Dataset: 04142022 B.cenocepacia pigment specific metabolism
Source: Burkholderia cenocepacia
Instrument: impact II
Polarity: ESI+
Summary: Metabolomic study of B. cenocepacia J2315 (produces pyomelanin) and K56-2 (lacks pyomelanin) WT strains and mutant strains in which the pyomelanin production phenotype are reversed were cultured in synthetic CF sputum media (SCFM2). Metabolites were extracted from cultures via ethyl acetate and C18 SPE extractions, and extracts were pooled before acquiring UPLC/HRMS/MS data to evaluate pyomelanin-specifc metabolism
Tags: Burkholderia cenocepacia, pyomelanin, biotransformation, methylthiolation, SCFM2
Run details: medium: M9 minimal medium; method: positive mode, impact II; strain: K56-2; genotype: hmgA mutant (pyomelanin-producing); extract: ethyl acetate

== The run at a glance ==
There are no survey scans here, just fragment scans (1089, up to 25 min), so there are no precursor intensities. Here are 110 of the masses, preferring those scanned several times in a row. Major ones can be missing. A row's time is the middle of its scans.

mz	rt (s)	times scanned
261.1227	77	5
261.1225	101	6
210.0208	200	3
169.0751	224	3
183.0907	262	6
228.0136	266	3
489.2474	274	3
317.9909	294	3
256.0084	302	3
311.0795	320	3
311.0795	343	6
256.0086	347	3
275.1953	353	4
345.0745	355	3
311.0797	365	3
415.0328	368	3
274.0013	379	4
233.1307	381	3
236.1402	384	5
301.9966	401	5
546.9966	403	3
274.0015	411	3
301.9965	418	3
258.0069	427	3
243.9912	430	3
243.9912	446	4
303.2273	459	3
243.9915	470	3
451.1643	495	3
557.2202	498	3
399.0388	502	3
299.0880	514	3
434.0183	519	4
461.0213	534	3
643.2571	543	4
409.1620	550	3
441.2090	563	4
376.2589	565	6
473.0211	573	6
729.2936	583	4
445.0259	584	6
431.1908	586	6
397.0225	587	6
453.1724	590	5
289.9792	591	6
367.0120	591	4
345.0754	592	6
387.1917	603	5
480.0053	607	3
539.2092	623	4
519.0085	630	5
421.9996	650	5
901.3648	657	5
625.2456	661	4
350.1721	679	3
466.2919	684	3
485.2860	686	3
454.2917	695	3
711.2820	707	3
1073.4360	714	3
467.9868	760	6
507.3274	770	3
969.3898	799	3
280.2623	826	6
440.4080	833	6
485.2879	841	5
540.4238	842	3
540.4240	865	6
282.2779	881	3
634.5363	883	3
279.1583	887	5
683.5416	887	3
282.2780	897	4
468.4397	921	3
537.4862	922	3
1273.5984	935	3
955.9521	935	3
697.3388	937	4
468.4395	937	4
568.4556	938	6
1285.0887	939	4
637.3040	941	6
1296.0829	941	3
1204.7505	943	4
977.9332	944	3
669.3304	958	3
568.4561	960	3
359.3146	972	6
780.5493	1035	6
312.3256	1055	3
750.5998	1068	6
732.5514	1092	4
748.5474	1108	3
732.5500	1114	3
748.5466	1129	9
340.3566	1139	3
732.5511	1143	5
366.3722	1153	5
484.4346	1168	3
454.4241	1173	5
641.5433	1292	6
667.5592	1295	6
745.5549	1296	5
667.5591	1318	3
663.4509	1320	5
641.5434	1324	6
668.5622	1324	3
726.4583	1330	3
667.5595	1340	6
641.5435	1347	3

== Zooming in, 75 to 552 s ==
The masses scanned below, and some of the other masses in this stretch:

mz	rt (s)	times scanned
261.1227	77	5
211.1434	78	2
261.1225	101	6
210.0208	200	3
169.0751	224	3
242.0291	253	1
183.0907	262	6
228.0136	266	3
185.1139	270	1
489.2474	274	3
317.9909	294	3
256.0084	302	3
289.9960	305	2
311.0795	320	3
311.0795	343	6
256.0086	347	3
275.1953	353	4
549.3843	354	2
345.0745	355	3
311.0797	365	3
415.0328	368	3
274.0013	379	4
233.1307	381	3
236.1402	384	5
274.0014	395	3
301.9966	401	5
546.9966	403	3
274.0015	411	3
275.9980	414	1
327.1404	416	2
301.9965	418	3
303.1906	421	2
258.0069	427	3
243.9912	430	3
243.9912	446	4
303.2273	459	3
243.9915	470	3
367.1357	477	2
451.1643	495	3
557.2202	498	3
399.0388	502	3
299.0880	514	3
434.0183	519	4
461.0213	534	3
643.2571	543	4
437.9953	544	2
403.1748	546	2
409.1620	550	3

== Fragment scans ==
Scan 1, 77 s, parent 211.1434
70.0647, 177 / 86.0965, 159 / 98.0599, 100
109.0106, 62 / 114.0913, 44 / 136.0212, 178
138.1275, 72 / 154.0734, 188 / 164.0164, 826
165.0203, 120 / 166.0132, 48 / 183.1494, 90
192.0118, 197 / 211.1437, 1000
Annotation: Composition C11H19N2O2+; not identified further.

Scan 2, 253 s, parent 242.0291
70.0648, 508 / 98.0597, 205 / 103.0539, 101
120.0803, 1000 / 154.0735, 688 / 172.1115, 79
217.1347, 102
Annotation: Tentative composition C10H12NO2S2+.
Peaks: m/z 120.0803 C8H10N+; m/z 103.0539 C8H7+; m/z 98.0597 C5H8NO+; m/z 70.0648 C4H8N+
Candidates for C10H11NO2S2 [M+H]+, with the chance of each: 2-(dithiocarboxyamino)-3-phenylpropanoic acid, O=C(O)C(Cc1ccccc1)NC(=S)S: 0.42; other: 0.58

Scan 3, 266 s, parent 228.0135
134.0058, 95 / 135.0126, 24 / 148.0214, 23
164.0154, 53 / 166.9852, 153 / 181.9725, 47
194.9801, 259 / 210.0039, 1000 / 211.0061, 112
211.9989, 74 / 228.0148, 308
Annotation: Likely formula C9H9NO2S2 ([M+H]+, ion C9H10NO2S2+).
Peaks: m/z 228.0148 precursor; m/z 210.0039 C9H8NOS2+; m/z 194.9801 C8H5NOS2+•; m/z 181.9725 C7H4NOS2+; m/z 166.9852 C7H5NS2+•; m/z 164.0154 C8H6NOS+; m/z 134.0058 C7H4NS+

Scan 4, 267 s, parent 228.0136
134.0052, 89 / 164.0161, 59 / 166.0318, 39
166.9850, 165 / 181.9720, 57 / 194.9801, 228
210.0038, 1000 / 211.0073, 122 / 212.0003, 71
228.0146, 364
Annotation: Likely formula C9H9NO2S2 ([M+H]+, ion C9H10NO2S2+).
Peaks: m/z 228.0146 precursor; m/z 210.0038 C9H8NOS2+; m/z 194.9801 C8H5NOS2+•; m/z 181.9720 C7H4NOS2+; m/z 166.9850 C7H5NS2+•; m/z 164.0161 C8H6NOS+; m/z 134.0052 C7H4NS+

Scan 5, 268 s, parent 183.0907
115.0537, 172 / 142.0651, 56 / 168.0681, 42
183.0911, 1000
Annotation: Composition C12H11N2+; not identified further. Class: Harmala alkaloids.
Peaks: m/z 183.0911 precursor; m/z 168.0681 C11H8N2+•; m/z 142.0651 C10H8N+; m/z 115.0537 C9H7+

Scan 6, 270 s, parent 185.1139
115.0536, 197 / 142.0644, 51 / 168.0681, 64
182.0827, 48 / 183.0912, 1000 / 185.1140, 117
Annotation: Not annotated.

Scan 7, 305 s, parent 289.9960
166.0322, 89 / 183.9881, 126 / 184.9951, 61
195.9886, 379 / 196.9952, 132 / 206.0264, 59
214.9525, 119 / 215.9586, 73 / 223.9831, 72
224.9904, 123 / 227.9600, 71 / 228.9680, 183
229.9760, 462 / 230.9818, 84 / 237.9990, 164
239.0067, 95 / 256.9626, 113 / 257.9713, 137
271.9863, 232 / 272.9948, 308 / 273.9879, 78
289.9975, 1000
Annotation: Reads as metal adduct ion.

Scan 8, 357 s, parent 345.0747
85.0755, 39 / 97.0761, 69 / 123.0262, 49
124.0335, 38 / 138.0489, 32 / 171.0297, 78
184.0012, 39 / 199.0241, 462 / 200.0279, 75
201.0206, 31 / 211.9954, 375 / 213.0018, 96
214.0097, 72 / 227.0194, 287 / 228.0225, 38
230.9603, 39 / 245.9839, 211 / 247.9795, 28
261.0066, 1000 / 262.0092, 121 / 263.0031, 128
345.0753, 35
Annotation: Formula candidates: C13H17N2O7S+, score 0.25. Fragments with one fitting formula: 97.0761 C5H9N2+.

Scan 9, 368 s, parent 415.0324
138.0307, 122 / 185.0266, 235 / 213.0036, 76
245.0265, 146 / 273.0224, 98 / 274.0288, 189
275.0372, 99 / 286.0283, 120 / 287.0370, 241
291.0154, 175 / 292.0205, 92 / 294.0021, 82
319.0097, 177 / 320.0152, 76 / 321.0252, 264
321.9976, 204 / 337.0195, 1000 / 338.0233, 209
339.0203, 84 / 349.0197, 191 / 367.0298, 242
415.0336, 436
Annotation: Reads as metal adduct ion.

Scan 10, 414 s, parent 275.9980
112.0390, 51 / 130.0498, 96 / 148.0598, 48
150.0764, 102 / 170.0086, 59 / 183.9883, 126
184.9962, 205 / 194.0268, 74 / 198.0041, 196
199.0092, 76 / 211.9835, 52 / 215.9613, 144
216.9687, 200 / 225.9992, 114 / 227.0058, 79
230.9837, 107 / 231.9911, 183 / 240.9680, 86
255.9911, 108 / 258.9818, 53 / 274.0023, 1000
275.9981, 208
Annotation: Losses from the precursor: HF to 255.9911. Fragments with one fitting formula: 170.0086 C6H4NO5+.

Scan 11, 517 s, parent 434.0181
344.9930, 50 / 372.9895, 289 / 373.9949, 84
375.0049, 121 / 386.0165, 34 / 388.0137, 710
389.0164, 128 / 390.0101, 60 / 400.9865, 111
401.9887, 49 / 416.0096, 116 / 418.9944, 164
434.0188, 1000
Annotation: Losses from the precursor: H2O to 416.0096, CH2O2 to 388.0137.

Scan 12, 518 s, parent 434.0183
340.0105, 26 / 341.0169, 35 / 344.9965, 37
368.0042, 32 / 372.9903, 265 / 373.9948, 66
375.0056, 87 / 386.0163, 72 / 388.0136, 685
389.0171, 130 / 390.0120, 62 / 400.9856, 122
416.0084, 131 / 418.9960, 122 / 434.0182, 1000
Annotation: Losses from the precursor: H2O to 416.0084, CH2O2 to 388.0136, CH4S to 386.0163.

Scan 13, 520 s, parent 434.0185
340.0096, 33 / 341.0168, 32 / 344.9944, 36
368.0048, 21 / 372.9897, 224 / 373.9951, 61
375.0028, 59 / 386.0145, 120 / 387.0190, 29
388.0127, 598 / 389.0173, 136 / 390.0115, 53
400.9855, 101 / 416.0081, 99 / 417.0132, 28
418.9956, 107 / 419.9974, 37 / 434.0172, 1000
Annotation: Losses from the precursor: H2O to 416.0081, CH2O2 to 388.0127, CH4S to 386.0145.

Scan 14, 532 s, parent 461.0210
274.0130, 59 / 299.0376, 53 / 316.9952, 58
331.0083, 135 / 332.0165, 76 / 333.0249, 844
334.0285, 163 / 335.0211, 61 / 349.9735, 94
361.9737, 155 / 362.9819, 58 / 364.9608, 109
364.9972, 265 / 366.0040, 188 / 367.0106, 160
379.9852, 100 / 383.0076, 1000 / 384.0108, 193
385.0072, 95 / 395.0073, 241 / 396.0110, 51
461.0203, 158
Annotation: Formula candidates: C18H13N4O7S2+, score 0.09.

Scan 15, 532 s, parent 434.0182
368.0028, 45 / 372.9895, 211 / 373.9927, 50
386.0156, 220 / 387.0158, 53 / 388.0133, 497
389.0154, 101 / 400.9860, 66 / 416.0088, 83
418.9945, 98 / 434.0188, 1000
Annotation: Losses from the precursor: H2O to 416.0088, CH2O2 to 388.0133, CH4S to 386.0156.

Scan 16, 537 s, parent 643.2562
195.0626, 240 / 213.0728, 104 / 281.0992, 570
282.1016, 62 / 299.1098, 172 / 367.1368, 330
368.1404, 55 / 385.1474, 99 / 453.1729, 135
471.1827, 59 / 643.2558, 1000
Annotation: Likely CC(O)CC(=O)OC(C)CC(=O)OC(C)CC(=O)OC(C)CC(=O)OC(C)CC(=O)OC(C)CC(=O)OC(C)CC(=O)O (C28H44O15, [M+Na]+). Class: Carboxylic acids and derivatives.
Peaks: m/z 643.2558 precursor; m/z 213.0728 C8H14NaO5+; m/z 195.0626 C8H12NaO4+
Candidates for C28H44O15 [M+Na]+, with the chance of each: CC(O)CC(=O)OC(C)CC(=O)OC(C)CC(=O)OC(C)CC(=O)OC(C)CC(=O)OC(C)CC(=O)OC(C)CC(=O)O: 0.80; other: 0.20

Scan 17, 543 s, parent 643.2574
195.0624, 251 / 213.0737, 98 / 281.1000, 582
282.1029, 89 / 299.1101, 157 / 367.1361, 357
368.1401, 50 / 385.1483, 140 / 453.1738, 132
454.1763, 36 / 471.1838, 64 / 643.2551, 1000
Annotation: Likely CC(O)CC(=O)OC(C)CC(=O)OC(C)CC(=O)OC(C)CC(=O)OC(C)CC(=O)OC(C)CC(=O)OC(C)CC(=O)O (C28H44O15, [M+Na]+). Class: Carboxylic acids and derivatives.
Peaks: m/z 643.2551 precursor; m/z 195.0624 C8H12NaO4+
Candidates for C28H44O15 [M+Na]+, with the chance of each: CC(O)CC(=O)OC(C)CC(=O)OC(C)CC(=O)OC(C)CC(=O)OC(C)CC(=O)OC(C)CC(=O)OC(C)CC(=O)O: 0.80; other: 0.20

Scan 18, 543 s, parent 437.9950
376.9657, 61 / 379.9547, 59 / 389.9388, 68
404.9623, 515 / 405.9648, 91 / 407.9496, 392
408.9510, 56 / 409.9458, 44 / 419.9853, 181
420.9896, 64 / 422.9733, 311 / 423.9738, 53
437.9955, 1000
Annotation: Reads as inorganic or metal-containing ion.

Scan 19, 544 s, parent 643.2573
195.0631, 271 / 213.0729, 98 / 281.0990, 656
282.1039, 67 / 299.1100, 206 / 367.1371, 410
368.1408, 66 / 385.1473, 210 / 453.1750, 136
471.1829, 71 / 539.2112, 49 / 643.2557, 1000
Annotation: Likely CC(O)CC(=O)OC(C)CC(=O)OC(C)CC(=O)OC(C)CC(=O)OC(C)CC(=O)OC(C)CC(=O)OC(C)CC(=O)O (C28H44O15, [M+Na]+). Class: Carboxylic acids and derivatives.
Peaks: m/z 643.2557 precursor; m/z 213.0729 C8H14NaO5+
Candidates for C28H44O15 [M+Na]+, with the chance of each: CC(O)CC(=O)OC(C)CC(=O)OC(C)CC(=O)OC(C)CC(=O)OC(C)CC(=O)OC(C)CC(=O)OC(C)CC(=O)O: 0.80; other: 0.20

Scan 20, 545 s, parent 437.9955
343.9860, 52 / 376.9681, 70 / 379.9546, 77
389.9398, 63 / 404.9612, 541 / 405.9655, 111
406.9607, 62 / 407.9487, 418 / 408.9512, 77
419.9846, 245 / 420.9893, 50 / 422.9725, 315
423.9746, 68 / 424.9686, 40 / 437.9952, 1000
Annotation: Reads as inorganic or metal-containing ion.

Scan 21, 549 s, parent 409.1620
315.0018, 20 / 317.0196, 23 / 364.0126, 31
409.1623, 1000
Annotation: Composition C22H26NaO6+; not identified further. This ion alone may not settle the call.

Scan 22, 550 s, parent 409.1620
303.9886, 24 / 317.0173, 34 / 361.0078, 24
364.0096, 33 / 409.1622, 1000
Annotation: Tentative composition C22H26NaO6+. This ion alone may not settle the call.

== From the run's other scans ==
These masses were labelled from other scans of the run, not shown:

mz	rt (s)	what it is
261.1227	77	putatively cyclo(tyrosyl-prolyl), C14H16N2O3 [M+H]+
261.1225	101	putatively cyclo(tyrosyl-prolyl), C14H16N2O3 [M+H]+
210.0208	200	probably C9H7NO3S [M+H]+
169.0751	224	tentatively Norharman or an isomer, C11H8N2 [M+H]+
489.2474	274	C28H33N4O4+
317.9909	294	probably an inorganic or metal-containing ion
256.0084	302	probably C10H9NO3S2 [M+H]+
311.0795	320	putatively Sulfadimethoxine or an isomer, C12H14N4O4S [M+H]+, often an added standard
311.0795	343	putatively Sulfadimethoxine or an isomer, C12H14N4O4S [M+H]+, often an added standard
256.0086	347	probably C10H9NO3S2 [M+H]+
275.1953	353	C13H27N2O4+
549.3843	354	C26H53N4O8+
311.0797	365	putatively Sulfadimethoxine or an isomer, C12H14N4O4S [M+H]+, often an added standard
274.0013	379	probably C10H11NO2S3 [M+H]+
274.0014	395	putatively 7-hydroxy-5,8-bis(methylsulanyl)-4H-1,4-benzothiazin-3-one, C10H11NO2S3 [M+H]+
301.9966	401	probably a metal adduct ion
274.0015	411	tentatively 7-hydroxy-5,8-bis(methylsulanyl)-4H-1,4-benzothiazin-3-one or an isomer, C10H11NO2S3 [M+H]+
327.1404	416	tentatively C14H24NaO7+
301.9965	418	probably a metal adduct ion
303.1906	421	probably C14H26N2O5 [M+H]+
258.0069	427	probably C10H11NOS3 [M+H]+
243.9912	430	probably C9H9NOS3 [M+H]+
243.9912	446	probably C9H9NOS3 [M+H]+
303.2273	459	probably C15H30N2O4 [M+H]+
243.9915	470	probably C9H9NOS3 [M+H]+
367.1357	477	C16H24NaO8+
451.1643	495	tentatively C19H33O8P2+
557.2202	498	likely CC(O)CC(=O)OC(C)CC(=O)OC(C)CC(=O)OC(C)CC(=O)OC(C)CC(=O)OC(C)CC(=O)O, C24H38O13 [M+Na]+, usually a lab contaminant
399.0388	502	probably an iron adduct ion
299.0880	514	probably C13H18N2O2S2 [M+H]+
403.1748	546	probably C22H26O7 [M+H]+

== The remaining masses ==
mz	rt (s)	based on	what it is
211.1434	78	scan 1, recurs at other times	probably C11H19N2O2+ (perhaps background, or a peak's tail)
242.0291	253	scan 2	tentatively C10H12NO2S2+
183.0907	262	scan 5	C12H11N2+
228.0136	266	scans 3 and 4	probably C9H9NO2S2 [M+H]+
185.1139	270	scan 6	unknown
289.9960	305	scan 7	probably a metal adduct ion
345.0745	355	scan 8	unknown
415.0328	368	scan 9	probably a metal adduct ion
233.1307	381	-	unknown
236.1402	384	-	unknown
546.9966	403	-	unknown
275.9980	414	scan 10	unknown
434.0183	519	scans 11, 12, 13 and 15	unknown
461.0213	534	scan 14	unknown
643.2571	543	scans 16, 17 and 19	likely CC(O)CC(=O)OC(C)CC(=O)OC(C)CC(=O)OC(C)CC(=O)OC(C)CC(=O)OC(C)CC(=O)OC(C)CC(=O)O, C28H44O15 [M+Na]+, usually a lab contaminant
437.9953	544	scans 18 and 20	probably an inorganic or metal-containing ion
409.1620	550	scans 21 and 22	probably C22H26NaO6+